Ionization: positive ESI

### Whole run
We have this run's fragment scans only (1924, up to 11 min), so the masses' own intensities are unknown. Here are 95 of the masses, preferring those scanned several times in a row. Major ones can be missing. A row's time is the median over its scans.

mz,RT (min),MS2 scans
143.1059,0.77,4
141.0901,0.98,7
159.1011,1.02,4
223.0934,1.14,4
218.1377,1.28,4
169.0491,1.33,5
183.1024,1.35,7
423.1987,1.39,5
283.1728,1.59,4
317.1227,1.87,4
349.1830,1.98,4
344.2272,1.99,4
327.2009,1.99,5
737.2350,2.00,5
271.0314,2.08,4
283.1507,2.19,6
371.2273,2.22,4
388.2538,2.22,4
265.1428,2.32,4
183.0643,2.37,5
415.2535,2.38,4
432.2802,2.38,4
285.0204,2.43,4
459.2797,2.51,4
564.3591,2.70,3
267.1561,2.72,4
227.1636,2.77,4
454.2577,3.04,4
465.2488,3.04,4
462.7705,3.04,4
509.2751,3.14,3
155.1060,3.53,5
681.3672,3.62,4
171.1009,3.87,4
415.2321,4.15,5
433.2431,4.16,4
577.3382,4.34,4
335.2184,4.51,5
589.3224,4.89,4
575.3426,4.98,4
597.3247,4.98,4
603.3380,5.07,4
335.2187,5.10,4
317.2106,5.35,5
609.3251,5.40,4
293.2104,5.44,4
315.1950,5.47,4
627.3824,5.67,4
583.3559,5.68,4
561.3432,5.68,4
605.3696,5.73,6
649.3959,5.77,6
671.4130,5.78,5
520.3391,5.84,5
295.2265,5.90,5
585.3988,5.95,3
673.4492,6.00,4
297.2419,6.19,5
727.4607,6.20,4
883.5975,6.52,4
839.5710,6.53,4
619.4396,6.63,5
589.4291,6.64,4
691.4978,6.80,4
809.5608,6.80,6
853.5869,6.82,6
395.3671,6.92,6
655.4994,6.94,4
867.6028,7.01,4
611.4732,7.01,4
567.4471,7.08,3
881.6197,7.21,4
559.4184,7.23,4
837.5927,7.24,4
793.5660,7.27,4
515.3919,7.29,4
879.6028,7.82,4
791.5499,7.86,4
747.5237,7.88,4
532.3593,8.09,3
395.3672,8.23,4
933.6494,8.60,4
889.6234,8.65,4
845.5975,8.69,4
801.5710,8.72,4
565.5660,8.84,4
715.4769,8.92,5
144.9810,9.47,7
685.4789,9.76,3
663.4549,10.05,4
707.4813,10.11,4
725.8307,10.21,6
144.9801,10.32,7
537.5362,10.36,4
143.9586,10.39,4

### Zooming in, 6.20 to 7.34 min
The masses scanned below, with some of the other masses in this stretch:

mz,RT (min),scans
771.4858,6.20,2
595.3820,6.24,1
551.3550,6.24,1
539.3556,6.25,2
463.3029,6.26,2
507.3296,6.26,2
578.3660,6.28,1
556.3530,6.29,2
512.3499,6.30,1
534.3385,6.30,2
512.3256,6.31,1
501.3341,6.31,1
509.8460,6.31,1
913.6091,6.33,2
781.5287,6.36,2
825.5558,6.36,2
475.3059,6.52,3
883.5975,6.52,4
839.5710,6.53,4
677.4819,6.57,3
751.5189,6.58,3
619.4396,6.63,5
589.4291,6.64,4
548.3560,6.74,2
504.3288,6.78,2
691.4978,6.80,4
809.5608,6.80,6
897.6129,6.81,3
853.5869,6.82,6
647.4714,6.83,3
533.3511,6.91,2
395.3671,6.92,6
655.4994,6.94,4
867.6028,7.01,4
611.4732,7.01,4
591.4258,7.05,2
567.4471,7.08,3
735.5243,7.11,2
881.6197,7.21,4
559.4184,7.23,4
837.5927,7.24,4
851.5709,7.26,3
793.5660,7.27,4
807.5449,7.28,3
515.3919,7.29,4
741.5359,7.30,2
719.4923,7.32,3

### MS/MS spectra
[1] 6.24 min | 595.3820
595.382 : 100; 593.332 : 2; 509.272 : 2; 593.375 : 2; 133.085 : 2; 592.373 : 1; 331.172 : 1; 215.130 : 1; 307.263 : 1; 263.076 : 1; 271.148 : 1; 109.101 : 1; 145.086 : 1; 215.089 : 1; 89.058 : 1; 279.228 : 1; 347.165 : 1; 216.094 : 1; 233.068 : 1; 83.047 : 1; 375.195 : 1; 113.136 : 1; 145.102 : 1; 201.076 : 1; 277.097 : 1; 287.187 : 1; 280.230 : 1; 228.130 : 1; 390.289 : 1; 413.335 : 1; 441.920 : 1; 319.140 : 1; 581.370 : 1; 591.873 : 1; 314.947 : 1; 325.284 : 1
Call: Ion formula probably C33H55O9+. This scan alone may not settle the call.

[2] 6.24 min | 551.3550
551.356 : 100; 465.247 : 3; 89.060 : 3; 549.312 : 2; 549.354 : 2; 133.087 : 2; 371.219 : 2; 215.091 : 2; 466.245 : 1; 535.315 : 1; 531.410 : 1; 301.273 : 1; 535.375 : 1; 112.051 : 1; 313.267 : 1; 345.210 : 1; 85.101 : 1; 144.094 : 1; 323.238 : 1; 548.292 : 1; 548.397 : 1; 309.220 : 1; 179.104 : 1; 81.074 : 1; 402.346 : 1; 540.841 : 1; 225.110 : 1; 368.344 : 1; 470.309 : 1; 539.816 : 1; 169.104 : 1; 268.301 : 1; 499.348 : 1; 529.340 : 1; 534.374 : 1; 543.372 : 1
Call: Ion formula probably C29H52NaO8+. Another ion of the same compound would help confirm this.

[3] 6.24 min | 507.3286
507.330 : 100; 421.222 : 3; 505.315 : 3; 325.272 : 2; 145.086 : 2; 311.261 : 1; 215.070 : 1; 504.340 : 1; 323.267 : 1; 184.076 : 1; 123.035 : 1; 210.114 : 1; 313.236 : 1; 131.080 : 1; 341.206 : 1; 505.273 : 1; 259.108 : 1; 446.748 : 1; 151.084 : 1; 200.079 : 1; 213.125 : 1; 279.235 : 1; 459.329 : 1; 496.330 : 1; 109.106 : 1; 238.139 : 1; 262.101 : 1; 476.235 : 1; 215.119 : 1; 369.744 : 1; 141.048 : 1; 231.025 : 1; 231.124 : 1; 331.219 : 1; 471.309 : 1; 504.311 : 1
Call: Fragments with one fitting formula: 145.086 C7H13O3+.

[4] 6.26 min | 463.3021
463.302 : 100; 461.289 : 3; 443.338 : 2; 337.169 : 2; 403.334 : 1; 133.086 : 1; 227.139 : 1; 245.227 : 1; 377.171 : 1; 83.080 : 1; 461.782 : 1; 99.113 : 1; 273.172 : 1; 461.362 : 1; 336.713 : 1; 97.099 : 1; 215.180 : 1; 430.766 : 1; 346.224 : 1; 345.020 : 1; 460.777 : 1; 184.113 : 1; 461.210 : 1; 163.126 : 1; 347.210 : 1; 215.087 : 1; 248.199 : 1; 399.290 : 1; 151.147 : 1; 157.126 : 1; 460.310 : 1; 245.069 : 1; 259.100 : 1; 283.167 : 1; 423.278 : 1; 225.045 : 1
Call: Ion formula probably C25H44NaO6+. Another ion of the same compound would help confirm this.

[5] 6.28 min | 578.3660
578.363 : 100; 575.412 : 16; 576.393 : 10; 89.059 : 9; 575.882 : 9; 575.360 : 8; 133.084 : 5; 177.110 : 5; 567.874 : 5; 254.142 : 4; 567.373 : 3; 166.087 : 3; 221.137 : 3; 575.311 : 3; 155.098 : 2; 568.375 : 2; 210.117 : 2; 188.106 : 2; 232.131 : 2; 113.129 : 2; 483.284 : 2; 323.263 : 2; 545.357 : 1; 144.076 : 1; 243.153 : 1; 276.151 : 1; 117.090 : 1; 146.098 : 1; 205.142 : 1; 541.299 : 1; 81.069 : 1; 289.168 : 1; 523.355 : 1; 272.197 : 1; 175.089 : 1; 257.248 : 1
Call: Fragments with one fitting formula: 89.059 C4H9O2+, 81.069 C6H9+.

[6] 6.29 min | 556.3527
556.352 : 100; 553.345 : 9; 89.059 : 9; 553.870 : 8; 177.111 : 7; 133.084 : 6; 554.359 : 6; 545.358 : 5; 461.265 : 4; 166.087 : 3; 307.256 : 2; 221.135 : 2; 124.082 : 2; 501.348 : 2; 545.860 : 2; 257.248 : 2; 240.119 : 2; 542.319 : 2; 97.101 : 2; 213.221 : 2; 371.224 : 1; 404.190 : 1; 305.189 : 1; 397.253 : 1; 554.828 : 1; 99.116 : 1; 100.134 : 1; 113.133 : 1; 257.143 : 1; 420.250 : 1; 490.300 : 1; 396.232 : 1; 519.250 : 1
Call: Fragments with one fitting formula: 113.133 C8H17+, 99.116 C7H15+, 97.101 C7H13+, 89.059 C4H9O2+.

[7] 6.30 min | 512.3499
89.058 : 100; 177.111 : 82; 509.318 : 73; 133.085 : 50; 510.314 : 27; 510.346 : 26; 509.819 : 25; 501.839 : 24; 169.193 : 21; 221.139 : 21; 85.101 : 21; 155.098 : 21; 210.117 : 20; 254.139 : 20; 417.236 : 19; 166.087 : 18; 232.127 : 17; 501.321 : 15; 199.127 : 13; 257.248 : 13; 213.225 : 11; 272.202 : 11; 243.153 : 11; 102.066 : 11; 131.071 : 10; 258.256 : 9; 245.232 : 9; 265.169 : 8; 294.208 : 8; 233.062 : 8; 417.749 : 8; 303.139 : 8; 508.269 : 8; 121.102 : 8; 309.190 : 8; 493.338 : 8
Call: Fragments with one fitting formula: 166.087 C9H12NO2+, 121.102 C9H13+, 85.101 C6H13+.

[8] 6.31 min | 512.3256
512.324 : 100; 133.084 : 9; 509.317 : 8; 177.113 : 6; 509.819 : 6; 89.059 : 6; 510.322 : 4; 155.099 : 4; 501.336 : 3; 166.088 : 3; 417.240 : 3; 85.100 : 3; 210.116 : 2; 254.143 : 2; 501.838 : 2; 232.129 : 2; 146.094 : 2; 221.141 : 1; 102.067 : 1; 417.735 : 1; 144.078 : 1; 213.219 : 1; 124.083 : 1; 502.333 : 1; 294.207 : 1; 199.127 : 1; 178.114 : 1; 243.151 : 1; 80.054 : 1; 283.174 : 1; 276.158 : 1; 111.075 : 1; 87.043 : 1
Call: Fragments with one fitting formula: 89.059 C4H9O2+, 87.043 C4H7O2+, 85.100 C6H13+.

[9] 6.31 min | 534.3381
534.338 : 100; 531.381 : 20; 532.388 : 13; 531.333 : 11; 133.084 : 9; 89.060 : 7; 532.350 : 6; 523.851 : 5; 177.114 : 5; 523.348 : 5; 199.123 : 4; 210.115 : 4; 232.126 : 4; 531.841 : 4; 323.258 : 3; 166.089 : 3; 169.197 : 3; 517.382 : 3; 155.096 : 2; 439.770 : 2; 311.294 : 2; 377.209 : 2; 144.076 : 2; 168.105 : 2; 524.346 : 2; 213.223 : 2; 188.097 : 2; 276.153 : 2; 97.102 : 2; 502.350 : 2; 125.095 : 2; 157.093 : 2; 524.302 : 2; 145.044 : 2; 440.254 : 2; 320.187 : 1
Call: Fragments with one fitting formula: 89.060 C4H9O2+.

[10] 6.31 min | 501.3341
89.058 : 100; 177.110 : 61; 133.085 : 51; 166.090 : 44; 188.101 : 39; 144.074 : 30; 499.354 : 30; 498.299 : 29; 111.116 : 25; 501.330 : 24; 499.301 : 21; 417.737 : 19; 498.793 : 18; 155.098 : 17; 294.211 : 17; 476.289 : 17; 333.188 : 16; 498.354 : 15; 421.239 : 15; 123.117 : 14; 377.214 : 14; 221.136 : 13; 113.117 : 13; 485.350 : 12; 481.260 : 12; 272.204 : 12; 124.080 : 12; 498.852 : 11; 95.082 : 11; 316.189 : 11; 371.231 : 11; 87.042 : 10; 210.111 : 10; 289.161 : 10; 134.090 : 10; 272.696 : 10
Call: Fragments with one fitting formula: 123.117 C9H15+, 111.116 C8H15+.

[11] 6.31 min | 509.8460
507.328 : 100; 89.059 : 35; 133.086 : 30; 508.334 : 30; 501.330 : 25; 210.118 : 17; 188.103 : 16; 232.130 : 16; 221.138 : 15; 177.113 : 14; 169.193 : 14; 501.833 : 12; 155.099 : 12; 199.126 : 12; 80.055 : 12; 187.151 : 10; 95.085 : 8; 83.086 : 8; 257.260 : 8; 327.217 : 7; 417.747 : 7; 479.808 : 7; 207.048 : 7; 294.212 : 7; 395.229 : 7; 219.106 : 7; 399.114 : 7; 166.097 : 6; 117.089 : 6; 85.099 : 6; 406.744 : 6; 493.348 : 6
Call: Fragments with one fitting formula: 133.086 C6H13O3+, 95.085 C7H11+, 89.059 C4H9O2+, 83.086 C6H11+.

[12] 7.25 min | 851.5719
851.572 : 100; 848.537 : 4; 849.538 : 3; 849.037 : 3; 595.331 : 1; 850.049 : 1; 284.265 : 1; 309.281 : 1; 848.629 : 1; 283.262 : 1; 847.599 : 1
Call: Ion formula probably C42H84NaO15+. Another ion of the same compound would help confirm this.

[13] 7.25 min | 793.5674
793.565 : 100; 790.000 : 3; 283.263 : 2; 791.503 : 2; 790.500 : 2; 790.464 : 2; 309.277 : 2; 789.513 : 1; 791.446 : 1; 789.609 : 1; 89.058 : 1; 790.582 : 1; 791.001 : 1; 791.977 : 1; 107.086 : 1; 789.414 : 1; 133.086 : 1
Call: Ion formula probably C44H83NaO8P+. Another ion of the same compound would help confirm this.

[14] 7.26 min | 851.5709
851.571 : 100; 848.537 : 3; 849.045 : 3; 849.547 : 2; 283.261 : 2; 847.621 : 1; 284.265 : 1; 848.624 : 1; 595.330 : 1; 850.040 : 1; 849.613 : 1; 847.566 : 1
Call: Ion formula probably C42H84NaO15+. Another ion of the same compound would help confirm this.

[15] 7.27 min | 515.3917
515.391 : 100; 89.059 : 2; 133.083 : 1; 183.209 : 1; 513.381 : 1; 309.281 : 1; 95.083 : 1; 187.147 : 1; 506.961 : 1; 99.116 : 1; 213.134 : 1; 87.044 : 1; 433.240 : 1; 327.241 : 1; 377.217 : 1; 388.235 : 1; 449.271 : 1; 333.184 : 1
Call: Ion formula probably C27H56NaO7+. This scan alone may not settle the call.

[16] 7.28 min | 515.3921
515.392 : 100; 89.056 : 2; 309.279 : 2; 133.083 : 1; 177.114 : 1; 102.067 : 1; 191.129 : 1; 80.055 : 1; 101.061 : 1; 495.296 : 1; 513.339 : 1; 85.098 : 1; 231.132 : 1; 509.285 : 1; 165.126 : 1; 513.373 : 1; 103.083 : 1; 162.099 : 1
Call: Ion formula probably C27H56NaO7+. This scan alone may not settle the call.

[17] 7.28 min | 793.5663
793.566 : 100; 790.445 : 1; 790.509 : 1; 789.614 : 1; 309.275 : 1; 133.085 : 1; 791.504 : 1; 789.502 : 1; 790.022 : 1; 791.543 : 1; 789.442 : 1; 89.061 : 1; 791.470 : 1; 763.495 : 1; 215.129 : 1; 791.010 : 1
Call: Ion formula probably C44H83NaO8P+. Another ion of the same compound would help confirm this.

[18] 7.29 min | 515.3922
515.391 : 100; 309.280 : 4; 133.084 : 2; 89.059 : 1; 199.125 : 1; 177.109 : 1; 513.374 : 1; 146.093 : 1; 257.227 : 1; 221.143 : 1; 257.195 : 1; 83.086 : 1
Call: Ion formula probably C27H56NaO7+. This scan alone may not settle the call.

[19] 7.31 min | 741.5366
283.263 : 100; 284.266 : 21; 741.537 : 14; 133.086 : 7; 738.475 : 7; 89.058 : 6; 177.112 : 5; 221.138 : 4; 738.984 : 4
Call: [M+H]+ of C38H76O13; a weak lead is CCCCCCCCCCCCCCCC(=O)OCCOCCOCCOCCOCCOCCOCCOCCOCCOCCOCCO or something close to it. (p = 0.67).
Assigned peaks: 133.086: C6H13O3+; 177.112: C8H17O4+; 221.138: C10H21O5+; 283.263: C18H35O2+; 741.537: C38H77O13+ precursor

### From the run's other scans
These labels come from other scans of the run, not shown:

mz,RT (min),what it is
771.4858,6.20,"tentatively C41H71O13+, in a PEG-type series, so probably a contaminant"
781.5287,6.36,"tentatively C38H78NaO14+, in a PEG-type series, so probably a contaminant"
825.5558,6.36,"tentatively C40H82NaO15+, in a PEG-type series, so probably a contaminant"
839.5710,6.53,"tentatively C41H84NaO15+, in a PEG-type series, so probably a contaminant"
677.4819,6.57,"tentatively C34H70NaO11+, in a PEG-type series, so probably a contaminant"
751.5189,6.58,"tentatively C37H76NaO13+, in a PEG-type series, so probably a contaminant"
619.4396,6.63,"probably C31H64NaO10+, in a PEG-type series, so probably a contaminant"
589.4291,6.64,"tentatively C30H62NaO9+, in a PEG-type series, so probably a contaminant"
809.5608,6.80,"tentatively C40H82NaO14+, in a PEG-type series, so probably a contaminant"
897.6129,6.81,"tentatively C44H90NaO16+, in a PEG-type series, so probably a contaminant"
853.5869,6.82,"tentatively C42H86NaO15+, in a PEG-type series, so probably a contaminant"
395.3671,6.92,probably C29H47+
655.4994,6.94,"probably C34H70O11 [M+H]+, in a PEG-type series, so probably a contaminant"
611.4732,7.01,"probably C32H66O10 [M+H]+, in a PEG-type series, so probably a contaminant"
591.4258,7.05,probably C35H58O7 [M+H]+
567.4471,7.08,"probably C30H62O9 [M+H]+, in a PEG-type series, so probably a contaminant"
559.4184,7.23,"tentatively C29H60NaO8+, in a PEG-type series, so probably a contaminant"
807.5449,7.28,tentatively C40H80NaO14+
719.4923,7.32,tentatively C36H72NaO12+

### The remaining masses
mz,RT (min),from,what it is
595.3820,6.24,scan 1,"tentatively C33H55O9+, in a PEG-type series, so probably a contaminant"
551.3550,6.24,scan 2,"tentatively C29H52NaO8+, in a PEG-type series, so probably a contaminant"
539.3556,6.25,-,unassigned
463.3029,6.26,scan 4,"tentatively C25H44NaO6+, in a PEG-type series, so probably a contaminant"
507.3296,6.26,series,"probably a PEG-type polymer or detergent, in a series with steps of C2H4O"
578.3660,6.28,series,"probably a PEG-type polymer or detergent, in a series with steps of C2H4O"
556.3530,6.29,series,"probably a PEG-type polymer or detergent, in a series with steps of C2H4O"
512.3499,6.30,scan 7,unassigned
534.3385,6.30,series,"probably a PEG-type polymer or detergent, in a series with steps of C2H4O"
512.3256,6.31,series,"probably a PEG-type polymer or detergent, in a series with steps of C2H4O"
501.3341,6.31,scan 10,unassigned
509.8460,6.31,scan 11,unassigned
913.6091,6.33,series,"probably a PEG-type polymer or detergent, in a series with steps of C2H4O"
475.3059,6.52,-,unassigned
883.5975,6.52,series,"probably a PEG-type polymer or detergent, in a series with steps of C2H4O"
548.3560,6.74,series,"probably a PEG-type polymer or detergent, in a series with steps of C2H4O"
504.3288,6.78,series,"probably a PEG-type polymer or detergent, in a series with steps of C2H4O"
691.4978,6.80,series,"probably a PEG-type polymer or detergent, in a series with steps of C2H4O"
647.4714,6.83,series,"probably a PEG-type polymer or detergent, in a series with steps of C2H4O"
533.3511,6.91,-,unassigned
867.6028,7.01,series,"probably a PEG-type polymer or detergent, in a series with steps of C2H4O"
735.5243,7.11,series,"probably a PEG-type polymer or detergent, in a series with steps of C2H4O"
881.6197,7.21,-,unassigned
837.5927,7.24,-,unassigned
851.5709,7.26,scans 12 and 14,tentatively C42H84NaO15+
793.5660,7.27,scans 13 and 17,tentatively C44H83NaO8P+
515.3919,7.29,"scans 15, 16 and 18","tentatively C27H56NaO7+, in a PEG-type series, so probably a contaminant"
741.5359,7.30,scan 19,"tentatively CCCCCCCCCCCCCCCC(=O)OCCOCCOCCOCCOCCOCCOCCOCCOCCOCCOCCO or an isomer, C38H76O13 [M+H]+, usually a lab contaminant"